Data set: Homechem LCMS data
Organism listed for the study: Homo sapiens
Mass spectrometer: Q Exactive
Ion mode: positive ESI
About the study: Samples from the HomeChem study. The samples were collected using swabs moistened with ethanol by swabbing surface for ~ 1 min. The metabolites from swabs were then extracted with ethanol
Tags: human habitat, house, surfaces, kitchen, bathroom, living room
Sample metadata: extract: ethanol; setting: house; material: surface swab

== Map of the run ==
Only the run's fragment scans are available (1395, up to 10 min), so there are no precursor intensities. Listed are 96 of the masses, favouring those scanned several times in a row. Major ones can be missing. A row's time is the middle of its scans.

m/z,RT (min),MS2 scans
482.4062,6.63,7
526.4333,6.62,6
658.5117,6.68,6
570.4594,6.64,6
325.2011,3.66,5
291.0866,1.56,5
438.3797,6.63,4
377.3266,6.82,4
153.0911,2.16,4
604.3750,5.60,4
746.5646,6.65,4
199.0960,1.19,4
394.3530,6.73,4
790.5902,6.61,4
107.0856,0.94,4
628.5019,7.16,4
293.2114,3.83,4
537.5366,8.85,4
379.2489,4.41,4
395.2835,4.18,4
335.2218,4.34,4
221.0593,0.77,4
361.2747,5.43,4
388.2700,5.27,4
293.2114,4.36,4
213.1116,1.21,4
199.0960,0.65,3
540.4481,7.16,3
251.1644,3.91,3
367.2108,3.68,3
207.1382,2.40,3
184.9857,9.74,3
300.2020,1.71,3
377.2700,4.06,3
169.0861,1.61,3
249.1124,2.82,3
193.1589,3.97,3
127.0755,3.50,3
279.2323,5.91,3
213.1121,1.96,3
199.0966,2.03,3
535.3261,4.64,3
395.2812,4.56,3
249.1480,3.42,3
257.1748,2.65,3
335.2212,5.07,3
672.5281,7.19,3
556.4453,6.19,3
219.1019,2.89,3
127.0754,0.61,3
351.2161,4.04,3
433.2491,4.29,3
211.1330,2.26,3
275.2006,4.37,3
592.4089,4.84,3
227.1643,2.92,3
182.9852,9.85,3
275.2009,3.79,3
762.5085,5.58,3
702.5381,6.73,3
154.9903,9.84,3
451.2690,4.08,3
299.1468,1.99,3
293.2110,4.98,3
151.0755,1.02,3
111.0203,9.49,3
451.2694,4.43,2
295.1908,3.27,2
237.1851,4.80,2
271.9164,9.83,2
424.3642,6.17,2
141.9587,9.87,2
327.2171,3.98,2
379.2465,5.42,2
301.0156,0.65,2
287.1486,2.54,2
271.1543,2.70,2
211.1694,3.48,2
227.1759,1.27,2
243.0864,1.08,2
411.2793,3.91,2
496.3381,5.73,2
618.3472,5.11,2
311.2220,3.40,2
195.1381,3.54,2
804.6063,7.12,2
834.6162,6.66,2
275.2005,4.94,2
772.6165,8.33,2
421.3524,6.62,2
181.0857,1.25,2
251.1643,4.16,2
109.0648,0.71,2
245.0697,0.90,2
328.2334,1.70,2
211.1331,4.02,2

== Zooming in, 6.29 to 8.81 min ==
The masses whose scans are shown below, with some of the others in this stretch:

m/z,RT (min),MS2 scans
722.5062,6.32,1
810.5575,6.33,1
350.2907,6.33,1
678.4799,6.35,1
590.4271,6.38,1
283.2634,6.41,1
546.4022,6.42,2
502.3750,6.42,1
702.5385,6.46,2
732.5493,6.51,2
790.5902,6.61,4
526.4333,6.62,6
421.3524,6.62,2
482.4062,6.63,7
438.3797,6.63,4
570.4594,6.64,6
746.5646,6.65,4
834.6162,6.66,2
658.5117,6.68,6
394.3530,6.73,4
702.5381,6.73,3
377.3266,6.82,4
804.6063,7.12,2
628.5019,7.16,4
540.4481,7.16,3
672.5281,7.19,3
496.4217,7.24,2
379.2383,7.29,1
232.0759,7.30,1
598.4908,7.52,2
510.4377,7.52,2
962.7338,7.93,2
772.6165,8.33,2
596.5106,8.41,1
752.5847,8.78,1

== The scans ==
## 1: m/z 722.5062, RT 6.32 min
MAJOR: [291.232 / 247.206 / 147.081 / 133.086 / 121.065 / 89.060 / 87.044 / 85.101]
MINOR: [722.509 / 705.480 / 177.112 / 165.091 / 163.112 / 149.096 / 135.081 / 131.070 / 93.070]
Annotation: [M+NH4]+ of C37H68O12; a weak lead is CCCCCCCCCc1ccc(OCCOCCOCCOCCOCCOCCOCCOCCOCCOCCOCCO)cc1 or something close to it.
Candidates for C37H68O12 [M+NH4]+, with the chance of each: CCCCCCCCCc1ccc(OCCOCCOCCOCCOCCOCCOCCOCCOCCOCCOCCO)cc1 0.37; CCCCCCC(C)(C)c1ccc(OCCOCCOCCOCCOCCOCCOCCOCCOCCOCCOCCO)cc1 0.11; CCC(C)CCC(CC)c1ccc(OCCOCCOCCOCCOCCOCCOCCOCCOCCOCCOCCO)cc1 0.06; something else 0.46
Fragment ions: 85.101 C6H13+; 87.044 C4H7O2+; 89.060 C4H9O2+; 121.065 C8H9O+; 131.070 C6H11O3+; 133.086 C6H13O3+; 135.081 C9H11O+; 147.081 C10H11O+; 149.096 C10H13O+; 163.112 C11H15O+; 165.091 C10H13O2+; 177.112 C8H17O4+; 247.206 C17H27O+; 291.232 C19H31O2+; 705.480 C37H69O12+ (NH3 lost); 722.509 precursor

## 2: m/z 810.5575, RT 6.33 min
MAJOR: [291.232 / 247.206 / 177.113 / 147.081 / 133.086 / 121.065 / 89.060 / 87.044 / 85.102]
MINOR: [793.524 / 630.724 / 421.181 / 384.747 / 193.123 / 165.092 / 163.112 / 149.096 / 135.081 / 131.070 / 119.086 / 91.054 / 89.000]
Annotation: [M+NH4]+ of C41H76O14; a weak lead is CCCCCCCCCc1ccc(OCCOCCOCCOCCOCCOCCOCCOCCOCCOCCOCCOCCOCCO)cc1 or something close to it.
Candidates for C41H76O14 [M+NH4]+, with the chance of each: CCCCCCCCCc1ccc(OCCOCCOCCOCCOCCOCCOCCOCCOCCOCCOCCOCCOCCO)cc1 0.23; CCCCCCC(C)(C)c1ccc(OCCOCCOCCOCCOCCOCCOCCOCCOCCOCCOCCOCCOCCO)cc1 0.05; CCC(C)CCC(CC)c1ccc(OCCOCCOCCOCCOCCOCCOCCOCCOCCOCCOCCOCCOCCO)cc1 0.05; CCCCCC(C)(CC)c1ccc(OCCOCCOCCOCCOCCOCCOCCOCCOCCOCCOCCOCCOCCO)cc1 0.03; something else 0.64
Fragment ions: 85.102 C6H13+; 87.044 C4H7O2+; 89.060 C4H9O2+; 91.054 C7H7+; 119.086 C9H11+; 121.065 C8H9O+; 131.070 C6H11O3+; 133.086 C6H13O3+; 135.081 C9H11O+; 147.081 C10H11O+; 149.096 C10H13O+; 163.112 C11H15O+; 165.092 C10H13O2+; 177.113 C8H17O4+; 193.123 C12H17O2+; 247.206 C17H27O+; 291.232 C19H31O2+

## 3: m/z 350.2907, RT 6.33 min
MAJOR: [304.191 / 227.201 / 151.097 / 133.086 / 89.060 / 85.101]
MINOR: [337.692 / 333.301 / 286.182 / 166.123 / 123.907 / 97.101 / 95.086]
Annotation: [M+NH4]+ of C18H36O5; a weak lead is 2-[2-(2-hydroxyethoxy)ethoxy]ethyl dodecanoate, CCCCCCCCCCCC(=O)OCCOCCOCCO or something close to it.
Fragment ions: 85.101 C6H13+; 95.086 C7H11+; 97.101 C7H13+; 151.097 C6H15O4+; 166.123 C10H16NO+

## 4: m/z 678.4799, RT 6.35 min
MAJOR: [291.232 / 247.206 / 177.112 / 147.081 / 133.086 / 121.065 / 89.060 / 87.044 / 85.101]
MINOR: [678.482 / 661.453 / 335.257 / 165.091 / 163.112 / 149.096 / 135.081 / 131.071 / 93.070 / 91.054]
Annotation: [M+NH4]+ of C35H64O11; a weak lead is CCCCCCCCCc1ccc(OCCOCCOCCOCCOCCOCCOCCOCCOCCOCCO)cc1 or something close to it. Likely class: Phenol ethers.
Candidates for C35H64O11 [M+NH4]+, with the chance of each: CCCCCCCCCc1ccc(OCCOCCOCCOCCOCCOCCOCCOCCOCCOCCO)cc1 0.18; CCCCCCC(C)(C)c1ccc(OCCOCCOCCOCCOCCOCCOCCOCCOCCOCCO)cc1 0.14; CC(C)CC(C)CC(C)c1ccc(OCCOCCOCCOCCOCCOCCOCCOCCOCCOCCO)cc1 0.06; something else 0.62
Fragment ions: 85.101 C6H13+; 87.044 C4H7O2+; 89.060 C4H9O2+; 91.054 C7H7+; 121.065 C8H9O+; 131.071 C6H11O3+; 133.086 C6H13O3+; 135.081 C9H11O+; 147.081 C10H11O+; 149.096 C10H13O+; 163.112 C11H15O+; 165.091 C10H13O2+; 177.112 C8H17O4+; 247.206 C17H27O+; 291.232 C19H31O2+; 661.453 C35H65O11+ (NH3 lost); 678.482 precursor

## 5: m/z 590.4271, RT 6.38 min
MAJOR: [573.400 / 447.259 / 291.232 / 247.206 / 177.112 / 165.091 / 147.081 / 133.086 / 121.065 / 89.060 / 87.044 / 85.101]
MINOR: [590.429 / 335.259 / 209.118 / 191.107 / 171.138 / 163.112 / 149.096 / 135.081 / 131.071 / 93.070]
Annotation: [M+NH4]+ of C31H56O9; a weak lead is CCCCCCCCCc1ccc(OCCOCCOCCOCCOCCOCCOCCOCCO)cc1 or something close to it.
Candidates for C31H56O9 [M+NH4]+, with the chance of each: CCCCCCCCCc1ccc(OCCOCCOCCOCCOCCOCCOCCOCCO)cc1 0.30; CCCCCCC(C)(C)c1ccc(OCCOCCOCCOCCOCCOCCOCCOCCO)cc1 0.20; something else 0.50
Fragment ions: 85.101 C6H13+; 87.044 C4H7O2+; 93.070 C7H9+; 121.065 C8H9O+; 131.071 C6H11O3+; 135.081 C9H11O+; 147.081 C10H11O+; 149.096 C10H13O+; 163.112 C11H15O+; 165.091 C10H13O2+; 171.138 C10H19O2+; 209.118 C12H17O3+; 247.206 C17H27O+; 291.232 C19H31O2+; 447.259 C22H39O9+; 573.400 C31H57O9+ (NH3 lost); 590.429 precursor

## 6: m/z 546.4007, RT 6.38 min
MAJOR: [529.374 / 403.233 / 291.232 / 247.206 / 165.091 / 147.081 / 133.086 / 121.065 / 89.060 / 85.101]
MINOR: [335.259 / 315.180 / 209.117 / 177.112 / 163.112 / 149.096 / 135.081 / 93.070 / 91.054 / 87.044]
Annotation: [M+NH4]+ of C29H52O8; a weak lead is CCCCCCCCCc1ccc(OCCOCCOCCOCCOCCOCCOCCO)cc1 or something close to it.
Candidates for C29H52O8 [M+NH4]+, with the chance of each: CCCCCCCCCc1ccc(OCCOCCOCCOCCOCCOCCOCCO)cc1 0.22; CCCCCCC(C)(C)c1ccc(OCCOCCOCCOCCOCCOCCOCCO)cc1 0.18; something else 0.60
Fragment ions: 85.101 C6H13+; 87.044 C4H7O2+; 91.054 C7H7+; 93.070 C7H9+; 121.065 C8H9O+; 147.081 C10H11O+; 149.096 C10H13O+; 165.091 C10H13O2+; 209.117 C12H17O3+; 247.206 C17H27O+; 291.232 C19H31O2+; 403.233 C20H35O8+; 529.374 C29H53O8+ (NH3 lost)

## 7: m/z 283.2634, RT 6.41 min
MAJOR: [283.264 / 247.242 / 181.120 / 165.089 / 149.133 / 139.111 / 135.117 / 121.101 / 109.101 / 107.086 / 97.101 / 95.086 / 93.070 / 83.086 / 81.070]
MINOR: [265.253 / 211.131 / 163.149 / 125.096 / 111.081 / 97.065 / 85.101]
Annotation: Ion formula C18H35O2+; adduct and structure open.
Fragment ions: 81.070 C6H9+; 83.086 C6H11+; 85.101 C6H13+; 93.070 C7H9+; 95.086 C7H11+; 97.065 C6H9O+; 97.101 C7H13+; 107.086 C8H11+; 109.101 C8H13+; 111.081 C7H11O+; 121.101 C9H13+; 125.096 C8H13O+; 135.117 C10H15+; 139.111 C9H15O+; 149.133 C11H17+; 247.242 C18H31+ (2 H2O lost); 265.253 C18H33O+ (H2O lost); 283.264 precursor

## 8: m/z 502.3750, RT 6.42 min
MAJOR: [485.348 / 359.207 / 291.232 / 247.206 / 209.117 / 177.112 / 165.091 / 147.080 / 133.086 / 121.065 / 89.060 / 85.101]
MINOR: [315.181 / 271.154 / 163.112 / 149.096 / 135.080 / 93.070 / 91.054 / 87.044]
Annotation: Likely formula C27H48O7 ([M+NH4]+, ion C27H52NO7+).
Candidates for C27H48O7 [M+NH4]+, with the chance of each: CCCCCCC(C)(C)c1ccc(OCCOCCOCCOCCOCCOCCO)cc1 0.21; CCCCCCCCCc1ccc(OCCOCCOCCOCCOCCOCCO)cc1 0.14; something else 0.65
Fragment ions: 85.101 C6H13+; 87.044 C4H7O2+; 91.054 C7H7+; 93.070 C7H9+; 121.065 C8H9O+; 135.080 C9H11O+; 147.080 C10H11O+; 149.096 C10H13O+; 163.112 C11H15O+; 165.091 C10H13O2+; 209.117 C12H17O3+; 247.206 C17H27O+; 359.207 C18H31O7+; 485.348 C27H49O7+ (NH3 lost)

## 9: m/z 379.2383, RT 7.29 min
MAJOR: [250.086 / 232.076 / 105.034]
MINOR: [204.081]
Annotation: [M+NH4]+ of C24H27NO2. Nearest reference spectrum Octocrylene, CCCCC(CC)COC(=O)C(C#N)=C(c1ccccc1)c1ccccc1; the fit is partial, so an isomer is as likely.
Fragment ions: 105.034 C7H5O+; 204.081 C15H10N+; 250.086 C16H12NO2+

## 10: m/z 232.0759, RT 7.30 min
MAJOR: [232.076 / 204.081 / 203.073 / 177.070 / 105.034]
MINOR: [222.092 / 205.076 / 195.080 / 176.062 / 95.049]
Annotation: Ion formula C16H10NO+; adduct and structure open. Likely class: Benzene and substituted derivatives.
Fragment ions: 105.034 C7H5O+; 177.070 C14H9+ (C2HNO lost); 203.073 C15H9N+•; 204.081 C15H10N+ (CO lost); 232.076 precursor

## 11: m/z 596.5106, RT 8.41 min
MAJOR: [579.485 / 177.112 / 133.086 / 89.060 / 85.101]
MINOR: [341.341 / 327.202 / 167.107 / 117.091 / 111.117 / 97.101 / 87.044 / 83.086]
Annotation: Likely formula C32H66O8 ([M+NH4]+, ion C32H70NO8+).
Candidates for C32H66O8 [M+NH4]+, with the chance of each: CCCCCCCCCCCCCCCCCCOCCOCCOCCOCCOCCOCCOCCO 0.51; something else 0.49
Fragment ions: 83.086 C6H11+; 85.101 C6H13+; 97.101 C7H13+; 111.117 C8H15+; 327.202 C14H31O8+; 579.485 C32H67O8+ (NH3 lost)

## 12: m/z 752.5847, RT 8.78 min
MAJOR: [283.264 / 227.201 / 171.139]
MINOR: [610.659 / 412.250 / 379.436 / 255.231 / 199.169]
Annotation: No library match. Candidate ion formulas, none certain: C47H78NO6+ 0.26. Fragments with one fitting formula: 171.139 C10H19O2+.

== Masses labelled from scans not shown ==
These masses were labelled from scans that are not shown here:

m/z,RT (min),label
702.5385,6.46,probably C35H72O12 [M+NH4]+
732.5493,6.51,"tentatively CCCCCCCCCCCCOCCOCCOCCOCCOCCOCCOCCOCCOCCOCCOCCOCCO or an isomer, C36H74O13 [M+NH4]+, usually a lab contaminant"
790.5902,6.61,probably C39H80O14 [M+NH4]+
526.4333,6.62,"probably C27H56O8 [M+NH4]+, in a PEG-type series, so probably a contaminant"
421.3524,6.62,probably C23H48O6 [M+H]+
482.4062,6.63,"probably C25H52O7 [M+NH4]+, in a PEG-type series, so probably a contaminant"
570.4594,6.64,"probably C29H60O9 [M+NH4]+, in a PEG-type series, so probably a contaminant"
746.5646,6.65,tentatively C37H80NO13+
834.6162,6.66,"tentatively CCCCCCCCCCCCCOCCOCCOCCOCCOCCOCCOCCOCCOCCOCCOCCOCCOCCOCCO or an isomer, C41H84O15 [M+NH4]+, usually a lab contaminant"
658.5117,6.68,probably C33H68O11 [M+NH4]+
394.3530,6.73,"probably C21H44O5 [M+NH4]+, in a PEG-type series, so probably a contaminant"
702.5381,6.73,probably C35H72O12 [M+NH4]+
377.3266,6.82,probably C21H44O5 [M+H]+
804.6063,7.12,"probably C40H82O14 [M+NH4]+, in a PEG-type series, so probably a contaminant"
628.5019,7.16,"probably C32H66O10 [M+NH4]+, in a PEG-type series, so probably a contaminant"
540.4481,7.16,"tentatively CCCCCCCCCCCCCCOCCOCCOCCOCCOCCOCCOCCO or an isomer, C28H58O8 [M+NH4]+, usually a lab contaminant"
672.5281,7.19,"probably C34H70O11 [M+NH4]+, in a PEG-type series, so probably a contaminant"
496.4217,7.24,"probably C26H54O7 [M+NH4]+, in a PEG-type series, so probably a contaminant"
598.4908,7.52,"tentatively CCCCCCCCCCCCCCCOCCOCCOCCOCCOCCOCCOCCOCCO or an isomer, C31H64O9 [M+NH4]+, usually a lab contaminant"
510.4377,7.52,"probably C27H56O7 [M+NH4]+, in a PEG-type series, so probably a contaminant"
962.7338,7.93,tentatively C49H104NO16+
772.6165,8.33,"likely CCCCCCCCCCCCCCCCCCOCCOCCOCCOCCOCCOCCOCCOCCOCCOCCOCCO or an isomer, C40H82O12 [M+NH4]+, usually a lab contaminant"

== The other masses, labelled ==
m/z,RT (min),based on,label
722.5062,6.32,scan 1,"tentatively CCCCCCCCCc1ccc(OCCOCCOCCOCCOCCOCCOCCOCCOCCOCCOCCO)cc1 or an isomer, C37H68O12 [M+NH4]+, usually a lab contaminant"
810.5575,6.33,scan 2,"tentatively CCCCCCCCCc1ccc(OCCOCCOCCOCCOCCOCCOCCOCCOCCOCCOCCOCCOCCO)cc1 or an isomer, C41H76O14 [M+NH4]+, usually a lab contaminant"
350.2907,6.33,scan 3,"tentatively 2-[2-(2-hydroxyethoxy)ethoxy]ethyl dodecanoate or an isomer, C18H36O5 [M+NH4]+, usually a lab contaminant"
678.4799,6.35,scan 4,"tentatively CCCCCCCCCc1ccc(OCCOCCOCCOCCOCCOCCOCCOCCOCCOCCO)cc1 or an isomer, C35H64O11 [M+NH4]+, usually a lab contaminant"
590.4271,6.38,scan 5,"tentatively CCCCCCCCCc1ccc(OCCOCCOCCOCCOCCOCCOCCOCCO)cc1 or an isomer, C31H56O9 [M+NH4]+, usually a lab contaminant"
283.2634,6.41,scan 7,C18H35O2+
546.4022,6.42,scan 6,"tentatively CCCCCCCCCc1ccc(OCCOCCOCCOCCOCCOCCOCCO)cc1 or an isomer, C29H52O8 [M+NH4]+, usually a lab contaminant"
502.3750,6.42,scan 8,"probably C27H48O7 [M+NH4]+, in a PEG-type series, so probably a contaminant"
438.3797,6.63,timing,probably [M+NH4]+ of the molecule that gives 421.3524 (C23H48O6)
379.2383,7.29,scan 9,"tentatively Octocrylene or an isomer, C24H27NO2 [M+NH4]+, usually a lab contaminant"
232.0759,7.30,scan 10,C16H10NO+
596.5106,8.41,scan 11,"probably C32H66O8 [M+NH4]+, in a PEG-type series, so probably a contaminant"
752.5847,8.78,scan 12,no label

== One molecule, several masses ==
- At 6.62 min, 2 masses probably come from one molecule, C23H48O6: 421.3524 [M+H]+ and 438.3797 [M+NH4]+.